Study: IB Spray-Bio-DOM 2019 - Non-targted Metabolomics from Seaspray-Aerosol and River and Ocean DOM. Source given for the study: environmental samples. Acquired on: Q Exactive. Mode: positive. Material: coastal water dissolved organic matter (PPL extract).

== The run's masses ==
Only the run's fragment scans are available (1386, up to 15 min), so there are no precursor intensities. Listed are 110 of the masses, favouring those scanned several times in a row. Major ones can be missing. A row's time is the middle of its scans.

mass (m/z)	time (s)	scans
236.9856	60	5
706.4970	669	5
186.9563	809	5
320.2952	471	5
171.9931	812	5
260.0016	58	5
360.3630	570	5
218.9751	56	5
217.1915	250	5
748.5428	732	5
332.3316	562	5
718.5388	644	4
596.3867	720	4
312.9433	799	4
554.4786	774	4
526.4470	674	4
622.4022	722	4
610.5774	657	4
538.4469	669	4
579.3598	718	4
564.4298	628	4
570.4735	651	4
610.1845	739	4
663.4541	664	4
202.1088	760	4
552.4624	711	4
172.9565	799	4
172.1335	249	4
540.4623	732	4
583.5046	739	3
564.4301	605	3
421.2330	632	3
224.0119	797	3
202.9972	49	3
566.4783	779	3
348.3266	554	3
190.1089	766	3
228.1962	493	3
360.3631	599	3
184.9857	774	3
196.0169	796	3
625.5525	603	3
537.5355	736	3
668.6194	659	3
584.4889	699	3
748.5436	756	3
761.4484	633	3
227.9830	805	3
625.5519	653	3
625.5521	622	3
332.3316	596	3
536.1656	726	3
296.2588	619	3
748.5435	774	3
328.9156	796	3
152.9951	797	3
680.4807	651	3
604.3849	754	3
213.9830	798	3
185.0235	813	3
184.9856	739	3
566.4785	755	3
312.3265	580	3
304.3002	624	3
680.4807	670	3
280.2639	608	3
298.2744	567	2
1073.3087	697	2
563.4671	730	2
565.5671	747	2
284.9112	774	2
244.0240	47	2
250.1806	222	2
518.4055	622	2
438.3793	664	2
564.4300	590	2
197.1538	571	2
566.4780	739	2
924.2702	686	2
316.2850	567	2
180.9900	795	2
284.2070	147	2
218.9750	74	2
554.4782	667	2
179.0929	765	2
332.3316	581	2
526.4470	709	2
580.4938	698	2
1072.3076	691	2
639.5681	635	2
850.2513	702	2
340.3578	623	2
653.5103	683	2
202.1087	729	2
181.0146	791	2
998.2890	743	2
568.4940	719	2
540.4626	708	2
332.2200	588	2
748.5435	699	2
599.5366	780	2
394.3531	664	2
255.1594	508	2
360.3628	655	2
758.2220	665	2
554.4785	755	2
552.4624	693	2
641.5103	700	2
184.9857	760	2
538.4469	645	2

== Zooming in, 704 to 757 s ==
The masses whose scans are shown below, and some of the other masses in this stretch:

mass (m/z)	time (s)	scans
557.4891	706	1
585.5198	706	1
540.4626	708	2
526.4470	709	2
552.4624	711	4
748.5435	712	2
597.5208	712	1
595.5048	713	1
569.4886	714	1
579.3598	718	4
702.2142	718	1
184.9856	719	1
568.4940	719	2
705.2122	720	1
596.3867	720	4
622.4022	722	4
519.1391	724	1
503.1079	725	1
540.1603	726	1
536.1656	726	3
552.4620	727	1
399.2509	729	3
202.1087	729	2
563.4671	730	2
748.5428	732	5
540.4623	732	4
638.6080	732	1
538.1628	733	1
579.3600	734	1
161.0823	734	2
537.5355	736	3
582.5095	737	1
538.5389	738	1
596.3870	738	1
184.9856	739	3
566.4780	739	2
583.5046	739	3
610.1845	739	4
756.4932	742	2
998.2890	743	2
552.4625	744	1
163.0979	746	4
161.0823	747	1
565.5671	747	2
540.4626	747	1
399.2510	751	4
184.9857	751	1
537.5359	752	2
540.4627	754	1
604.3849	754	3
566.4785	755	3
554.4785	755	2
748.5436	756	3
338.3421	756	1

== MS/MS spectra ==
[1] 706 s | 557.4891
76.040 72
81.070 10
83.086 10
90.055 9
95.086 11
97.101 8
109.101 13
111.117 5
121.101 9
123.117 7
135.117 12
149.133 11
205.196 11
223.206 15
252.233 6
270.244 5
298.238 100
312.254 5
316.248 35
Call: The ion is C32H65N2O5+. Likely class: Carboxylic acids and derivatives.
Peak assignments: 76.040 C2H6NO2+; 81.070 C6H9+; 83.086 C6H11+; 90.055 C3H8NO2+; 95.086 C7H11+; 97.101 C7H13+; 109.101 C8H13+; 111.117 C8H15+; 121.101 C9H13+; 123.117 C9H15+; 135.117 C10H15+; 149.133 C11H17+; 205.196 C15H25+; 223.206 C15H27O+; 252.233 C16H30NO+; 270.244 C16H32NO2+; 298.238 C17H32NO3+; 312.254 C18H34NO3+; 316.248 C17H34NO4+

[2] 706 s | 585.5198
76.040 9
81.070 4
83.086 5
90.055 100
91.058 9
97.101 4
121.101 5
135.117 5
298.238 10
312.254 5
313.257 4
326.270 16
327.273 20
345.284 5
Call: [M+NH4]+ of C34H65NO5; a weak lead is CCCCCCCCCCCCCC(CC(=O)NCC(=O)O)OC(=O)CCCCCCCCCCCCC(C)C or something close to it. Likely class: Carboxylic acids and derivatives.
Peak assignments: 76.040 C2H6NO2+; 81.070 C6H9+; 83.086 C6H11+; 90.055 C3H8NO2+; 97.101 C7H13+; 121.101 C9H13+; 135.117 C10H15+; 298.238 C17H32NO3+; 312.254 C18H34NO3+; 326.270 C19H36NO3+

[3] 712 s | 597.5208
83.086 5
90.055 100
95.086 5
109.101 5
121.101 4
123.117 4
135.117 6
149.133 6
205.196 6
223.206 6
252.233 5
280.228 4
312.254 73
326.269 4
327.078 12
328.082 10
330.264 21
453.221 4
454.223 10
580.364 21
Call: The ion is C35H69N2O5+. Likely class: Carboxylic acids and derivatives.
Peak assignments: 83.086 C6H11+; 90.055 C3H8NO2+; 95.086 C7H11+; 109.101 C8H13+; 121.101 C9H13+; 123.117 C9H15+; 135.117 C10H15+; 149.133 C11H17+; 205.196 C15H25+; 223.206 C15H27O+; 252.233 C16H30NO+; 280.228 C17H30NO2+; 312.254 C18H34NO3+; 326.269 C19H36NO3+; 330.264 C18H36NO4+

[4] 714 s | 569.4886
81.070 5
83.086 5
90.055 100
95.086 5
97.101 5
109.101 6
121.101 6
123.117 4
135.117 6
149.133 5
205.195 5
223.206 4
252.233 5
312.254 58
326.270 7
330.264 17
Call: Tentative composition C33H65N2O5+.
Peak assignments: 81.070 C6H9+; 83.086 C6H11+; 90.055 C3H8NO2+; 95.086 C7H11+; 97.101 C7H13+; 109.101 C8H13+; 121.101 C9H13+; 123.117 C9H15+; 135.117 C10H15+; 149.133 C11H17+; 205.195 C15H25+; 223.206 C15H27O+; 252.233 C16H30NO+; 312.254 C18H34NO3+; 326.270 C19H36NO3+; 330.264 C18H36NO4+

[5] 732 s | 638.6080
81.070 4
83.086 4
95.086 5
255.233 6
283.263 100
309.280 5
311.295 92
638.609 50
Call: The ion is C40H80NO4+.
Peak assignments: 81.070 C6H9+; 83.086 C6H11+; 95.086 C7H11+; 255.233 C16H31O2+; 283.263 C18H35O2+; 309.280 C20H37O2+; 311.295 C20H39O2+; 638.609 C40H80NO4+ (precursor)

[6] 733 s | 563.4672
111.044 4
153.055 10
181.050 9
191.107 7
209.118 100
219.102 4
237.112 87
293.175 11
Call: The ion is C35H63O5+.
Peak assignments: 111.044 C6H7O2+; 153.055 C8H9O3+; 181.050 C9H9O4+; 191.107 C12H15O2+; 209.118 C12H17O3+; 219.102 C13H15O3+; 237.112 C13H17O4+; 293.175 C17H25O4+

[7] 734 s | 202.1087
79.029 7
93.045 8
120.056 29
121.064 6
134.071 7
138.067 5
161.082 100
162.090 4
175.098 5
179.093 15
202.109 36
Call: The ion is C10H12N5+.
Peak assignments: 79.029 C4H3N2+ (loss of C6H9N3); 93.045 C5H5N2+ (loss of C5H7N3); 120.056 C6H6N3+ (loss of C4H6N2); 134.071 C7H8N3+ (loss of C3H4N2); 161.082 C8H9N4+ (loss of C2H3N); 175.098 C9H11N4+ (loss of HCN); 202.109 C10H12N5+ (precursor)

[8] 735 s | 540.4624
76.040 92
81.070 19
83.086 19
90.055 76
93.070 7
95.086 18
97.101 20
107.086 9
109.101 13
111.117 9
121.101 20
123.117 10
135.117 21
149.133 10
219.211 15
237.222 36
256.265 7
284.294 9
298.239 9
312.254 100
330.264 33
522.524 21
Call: The ion is C32H62NO5+. Likely class: Carboxylic acids and derivatives.
Peak assignments: 76.040 C2H6NO2+; 81.070 C6H9+; 83.086 C6H11+; 90.055 C3H8NO2+; 93.070 C7H9+; 95.086 C7H11+; 97.101 C7H13+; 107.086 C8H11+; 109.101 C8H13+; 111.117 C8H15+; 121.101 C9H13+; 123.117 C9H15+; 135.117 C10H15+; 149.133 C11H17+; 219.211 C16H27+; 237.222 C16H29O+; 256.265 C16H34NO+; 298.239 C17H32NO3+; 312.254 C18H34NO3+; 330.264 C18H36NO4+

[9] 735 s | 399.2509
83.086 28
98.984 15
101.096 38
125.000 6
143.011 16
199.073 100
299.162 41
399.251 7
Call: Putatively Tri(butoxyethyl)phosphate (C18H39O7P, [M+H]+): CCCCOCCOP(=O)(OCCOCCCC)OCCOCCCC. (Organic acids and derivatives > Organic phosphoric acids and derivatives).
Peak assignments: 83.086 C6H11+; 98.984 H4O4P+; 101.096 C6H13O+; 125.000 C2H6O4P+; 143.011 C2H8O5P+; 199.073 C6H16O5P+; 299.162 C12H28O6P+ (loss of C6H12O); 399.251 C18H40O7P+ (precursor)

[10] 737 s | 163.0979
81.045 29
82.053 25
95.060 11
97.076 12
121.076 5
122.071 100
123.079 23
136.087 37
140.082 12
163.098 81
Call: The ion is C8H11N4+.
Peak assignments: 81.045 C4H5N2+ (loss of C4H6N2); 95.060 C5H7N2+ (loss of C3H4N2); 97.076 C5H9N2+ (loss of C3H2N2); 121.076 C7H9N2+ (loss of CH2N2); 122.071 C6H8N3+ (loss of C2H3N); 123.079 C6H9N3+•; 136.087 C7H10N3+ (loss of HCN); 163.098 C8H11N4+ (precursor)

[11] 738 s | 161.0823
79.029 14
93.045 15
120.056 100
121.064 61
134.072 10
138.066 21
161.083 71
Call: The ion is C8H9N4+.
Peak assignments: 79.029 C4H3N2+ (loss of C4H6N2); 93.045 C5H5N2+ (loss of C3H4N2); 120.056 C6H6N3+ (loss of C2H3N); 121.064 C6H7N3+•; 134.072 C7H8N3+ (loss of HCN); 161.083 C8H9N4+ (precursor)

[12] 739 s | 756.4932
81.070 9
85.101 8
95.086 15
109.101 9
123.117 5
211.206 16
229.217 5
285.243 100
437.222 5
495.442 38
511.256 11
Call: sulfoquinovosyldiacylglycerol; SQDG 14:0_14:0; C37H70O12S; [M+NH4]+. The spectrum gives chain length, not branching or attachment site.
Peak assignments: 81.070 C6H9+; 85.101 C6H13+; 95.086 C7H11+; 109.101 C8H13+; 123.117 C9H15+; 211.206 C14H27O+; 229.217 C14H29O2+; 285.243 C17H33O3+; 437.222 C20H37O8S+; 495.442 C31H59O4+; 511.256 C23H43O10S+

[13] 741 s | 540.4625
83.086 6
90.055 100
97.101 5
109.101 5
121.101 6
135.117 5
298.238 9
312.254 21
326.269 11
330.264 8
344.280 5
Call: The ion is C32H62NO5+. Likely class: Carboxylic acids and derivatives.
Peak assignments: 83.086 C6H11+; 90.055 C3H8NO2+; 97.101 C7H13+; 109.101 C8H13+; 121.101 C9H13+; 135.117 C10H15+; 298.238 C17H32NO3+; 312.254 C18H34NO3+; 326.269 C19H36NO3+; 330.264 C18H36NO4+; 344.280 C19H38NO4+ (loss of C13H24O)

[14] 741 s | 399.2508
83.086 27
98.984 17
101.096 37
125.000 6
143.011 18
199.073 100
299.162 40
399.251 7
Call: [M+H]+ of Tri(butoxyethyl)phosphate (C18H39O7P); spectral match. CCCCOCCOP(=O)(OCCOCCCC)OCCOCCCC. Belongs to Organic acids and derivatives > Organic phosphoric acids and derivatives.
Peak assignments: 83.086 C6H11+; 98.984 H4O4P+; 101.096 C6H13O+; 125.000 C2H6O4P+; 143.011 C2H8O5P+; 199.073 C6H16O5P+; 299.162 C12H28O6P+ (loss of C6H12O); 399.251 C18H40O7P+ (precursor)

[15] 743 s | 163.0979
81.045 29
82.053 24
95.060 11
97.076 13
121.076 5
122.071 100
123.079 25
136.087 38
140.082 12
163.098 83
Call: The ion is C8H11N4+.
Peak assignments: 81.045 C4H5N2+ (loss of C4H6N2); 95.060 C5H7N2+ (loss of C3H4N2); 97.076 C5H9N2+ (loss of C3H2N2); 121.076 C7H9N2+ (loss of CH2N2); 122.071 C6H8N3+ (loss of C2H3N); 123.079 C6H9N3+•; 136.087 C7H10N3+ (loss of HCN); 163.098 C8H11N4+ (precursor)

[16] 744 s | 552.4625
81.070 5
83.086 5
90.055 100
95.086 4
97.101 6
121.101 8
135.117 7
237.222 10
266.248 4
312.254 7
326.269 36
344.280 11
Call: The ion is C33H62NO5+. Likely class: Carboxylic acids and derivatives.
Peak assignments: 81.070 C6H9+; 83.086 C6H11+; 90.055 C3H8NO2+; 95.086 C7H11+; 97.101 C7H13+; 121.101 C9H13+; 135.117 C10H15+; 237.222 C16H29O+; 266.248 C17H32NO+; 312.254 C18H34NO3+; 326.269 C19H36NO3+; 344.280 C19H38NO4+

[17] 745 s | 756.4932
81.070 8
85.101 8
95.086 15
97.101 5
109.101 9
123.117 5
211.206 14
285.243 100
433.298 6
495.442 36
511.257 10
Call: Level 3: SQDG 14:0_14:0 | C37H70O12S | [M+NH4]+.
Peak assignments: 81.070 C6H9+; 85.101 C6H13+; 95.086 C7H11+; 97.101 C7H13+; 109.101 C8H13+; 123.117 C9H15+; 211.206 C14H27O+; 285.243 C17H33O3+; 433.298 C23H45O5S+; 495.442 C31H59O4+; 511.257 C23H43O10S+

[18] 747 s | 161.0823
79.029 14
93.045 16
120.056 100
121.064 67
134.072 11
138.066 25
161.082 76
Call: The ion is C8H9N4+.
Peak assignments: 79.029 C4H3N2+ (loss of C4H6N2); 93.045 C5H5N2+ (loss of C3H4N2); 120.056 C6H6N3+ (loss of C2H3N); 121.064 C6H7N3+•; 134.072 C7H8N3+ (loss of HCN); 161.082 C8H9N4+ (precursor)

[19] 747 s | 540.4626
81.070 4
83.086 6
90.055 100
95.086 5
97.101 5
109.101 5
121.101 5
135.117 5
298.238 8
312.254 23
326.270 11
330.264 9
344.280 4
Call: The ion is C32H62NO5+. Likely class: Carboxylic acids and derivatives.
Peak assignments: 81.070 C6H9+; 83.086 C6H11+; 90.055 C3H8NO2+; 95.086 C7H11+; 97.101 C7H13+; 109.101 C8H13+; 121.101 C9H13+; 135.117 C10H15+; 298.238 C17H32NO3+; 312.254 C18H34NO3+; 326.270 C19H36NO3+; 330.264 C18H36NO4+; 344.280 C19H38NO4+ (loss of C13H24O)

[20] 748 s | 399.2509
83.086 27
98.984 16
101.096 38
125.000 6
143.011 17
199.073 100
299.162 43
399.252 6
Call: Level 2: Tri(butoxyethyl)phosphate | C18H39O7P | [M+H]+ | CCCCOCCOP(=O)(OCCOCCCC)OCCOCCCC No standard was run, so an isomer is possible. Belongs to Organic acids and derivatives / Organic phosphoric acids and derivatives.
Peak assignments: 83.086 C6H11+; 98.984 H4O4P+; 101.096 C6H13O+; 125.000 C2H6O4P+; 143.011 C2H8O5P+; 199.073 C6H16O5P+; 299.162 C12H28O6P+ (loss of C6H12O); 399.252 C18H40O7P+ (precursor)

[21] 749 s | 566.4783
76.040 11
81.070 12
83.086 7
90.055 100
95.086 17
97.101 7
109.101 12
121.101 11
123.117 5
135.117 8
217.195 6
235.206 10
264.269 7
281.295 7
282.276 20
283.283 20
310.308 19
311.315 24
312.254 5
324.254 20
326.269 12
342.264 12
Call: Ion C34H64NO5+, likely [M+H]+ of C34H63NO5; structure open. Likely class: Carboxylic acids and derivatives.
Peak assignments: 76.040 C2H6NO2+; 81.070 C6H9+; 83.086 C6H11+; 90.055 C3H8NO2+; 95.086 C7H11+; 97.101 C7H13+; 109.101 C8H13+; 121.101 C9H13+; 123.117 C9H15+; 135.117 C10H15+; 217.195 C16H25+; 235.206 C16H27O+; 264.269 C18H34N+; 312.254 C18H34NO3+; 324.254 C19H34NO3+; 326.269 C19H36NO3+; 342.264 C19H36NO4+

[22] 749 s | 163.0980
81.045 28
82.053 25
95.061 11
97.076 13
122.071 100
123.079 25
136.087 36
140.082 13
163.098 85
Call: The ion is C8H11N4+.
Peak assignments: 81.045 C4H5N2+ (loss of C4H6N2); 95.061 C5H7N2+ (loss of C3H4N2); 97.076 C5H9N2+ (loss of C3H2N2); 122.071 C6H8N3+ (loss of C2H3N); 123.079 C6H9N3+•; 136.087 C7H10N3+ (loss of HCN); 163.098 C8H11N4+ (precursor)

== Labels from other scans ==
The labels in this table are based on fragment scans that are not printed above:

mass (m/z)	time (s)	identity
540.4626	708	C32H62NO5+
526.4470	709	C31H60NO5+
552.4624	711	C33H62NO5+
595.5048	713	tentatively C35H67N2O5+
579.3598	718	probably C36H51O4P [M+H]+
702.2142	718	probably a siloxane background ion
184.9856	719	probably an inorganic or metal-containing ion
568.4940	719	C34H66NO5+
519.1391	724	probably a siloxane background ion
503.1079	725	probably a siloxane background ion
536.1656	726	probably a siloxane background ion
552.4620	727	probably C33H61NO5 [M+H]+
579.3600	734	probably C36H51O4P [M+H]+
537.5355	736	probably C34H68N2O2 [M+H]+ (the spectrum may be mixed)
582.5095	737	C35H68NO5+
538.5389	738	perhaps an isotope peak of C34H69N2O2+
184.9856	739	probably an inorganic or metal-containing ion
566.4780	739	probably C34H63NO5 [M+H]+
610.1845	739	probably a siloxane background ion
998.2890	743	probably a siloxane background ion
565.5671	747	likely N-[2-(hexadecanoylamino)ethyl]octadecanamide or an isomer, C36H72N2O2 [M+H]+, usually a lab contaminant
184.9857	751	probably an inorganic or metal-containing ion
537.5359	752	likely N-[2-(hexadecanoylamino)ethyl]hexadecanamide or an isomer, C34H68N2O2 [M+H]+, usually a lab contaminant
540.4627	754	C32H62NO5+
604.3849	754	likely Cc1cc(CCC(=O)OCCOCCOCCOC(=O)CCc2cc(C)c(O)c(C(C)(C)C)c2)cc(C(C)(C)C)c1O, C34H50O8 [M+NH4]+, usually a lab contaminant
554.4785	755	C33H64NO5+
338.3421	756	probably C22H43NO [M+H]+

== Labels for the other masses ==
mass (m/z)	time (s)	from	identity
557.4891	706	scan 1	C32H65N2O5+
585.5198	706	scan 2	tentatively CCCCCCCCCCCCCC(CC(=O)NCC(=O)O)OC(=O)CCCCCCCCCCCCC(C)C or an isomer, C34H65NO5 [M+NH4]+
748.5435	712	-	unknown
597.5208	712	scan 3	C35H69N2O5+
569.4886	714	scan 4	tentatively C33H65N2O5+
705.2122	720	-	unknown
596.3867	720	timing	probably [M+NH4]+ of the molecule that gives 579.3598 (C36H51O4P)
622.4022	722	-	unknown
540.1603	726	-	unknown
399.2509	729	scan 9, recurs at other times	putatively Tri(butoxyethyl)phosphate, C18H39O7P [M+H]+, usually a lab contaminant (perhaps background, or a peak's tail)
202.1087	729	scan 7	C10H12N5+
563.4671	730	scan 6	C35H63O5+
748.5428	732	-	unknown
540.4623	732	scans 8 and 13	C32H62NO5+
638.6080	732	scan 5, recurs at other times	C40H80NO4+ (perhaps background, or a peak's tail)
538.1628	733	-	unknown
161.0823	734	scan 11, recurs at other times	C8H9N4+ (perhaps background, or a peak's tail)
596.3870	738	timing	probably [M+NH4]+ of the molecule that gives 579.3600 (C36H51O4P)
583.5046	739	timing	probably [M+NH4]+ of the molecule that gives 566.4780 (C34H63NO5)
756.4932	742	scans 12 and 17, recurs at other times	SQDG 14:0_14:0, C37H70O12S [M+NH4]+ (perhaps background, or a peak's tail)
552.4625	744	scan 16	C33H62NO5+
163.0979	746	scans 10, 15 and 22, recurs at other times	C8H11N4+ (perhaps background, or a peak's tail)
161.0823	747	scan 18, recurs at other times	C8H9N4+ (perhaps background, or a peak's tail)
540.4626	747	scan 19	C32H62NO5+
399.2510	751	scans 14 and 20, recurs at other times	putatively Tri(butoxyethyl)phosphate, C18H39O7P [M+H]+, usually a lab contaminant (perhaps background, or a peak's tail)
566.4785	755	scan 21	probably C34H63NO5 [M+H]+
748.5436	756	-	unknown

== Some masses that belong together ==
- At 718 s, 2 masses probably come from one molecule, C36H51O4P: 579.3598 [M+H]+ and 596.3867 [M+NH4]+.
- At 734 s, 2 masses probably come from one molecule, C36H51O4P: 579.3600 [M+H]+ and 596.3870 [M+NH4]+.
- At 739 s, 2 masses probably come from one molecule, C34H63NO5: 566.4780 [M+H]+ and 583.5046 [M+NH4]+.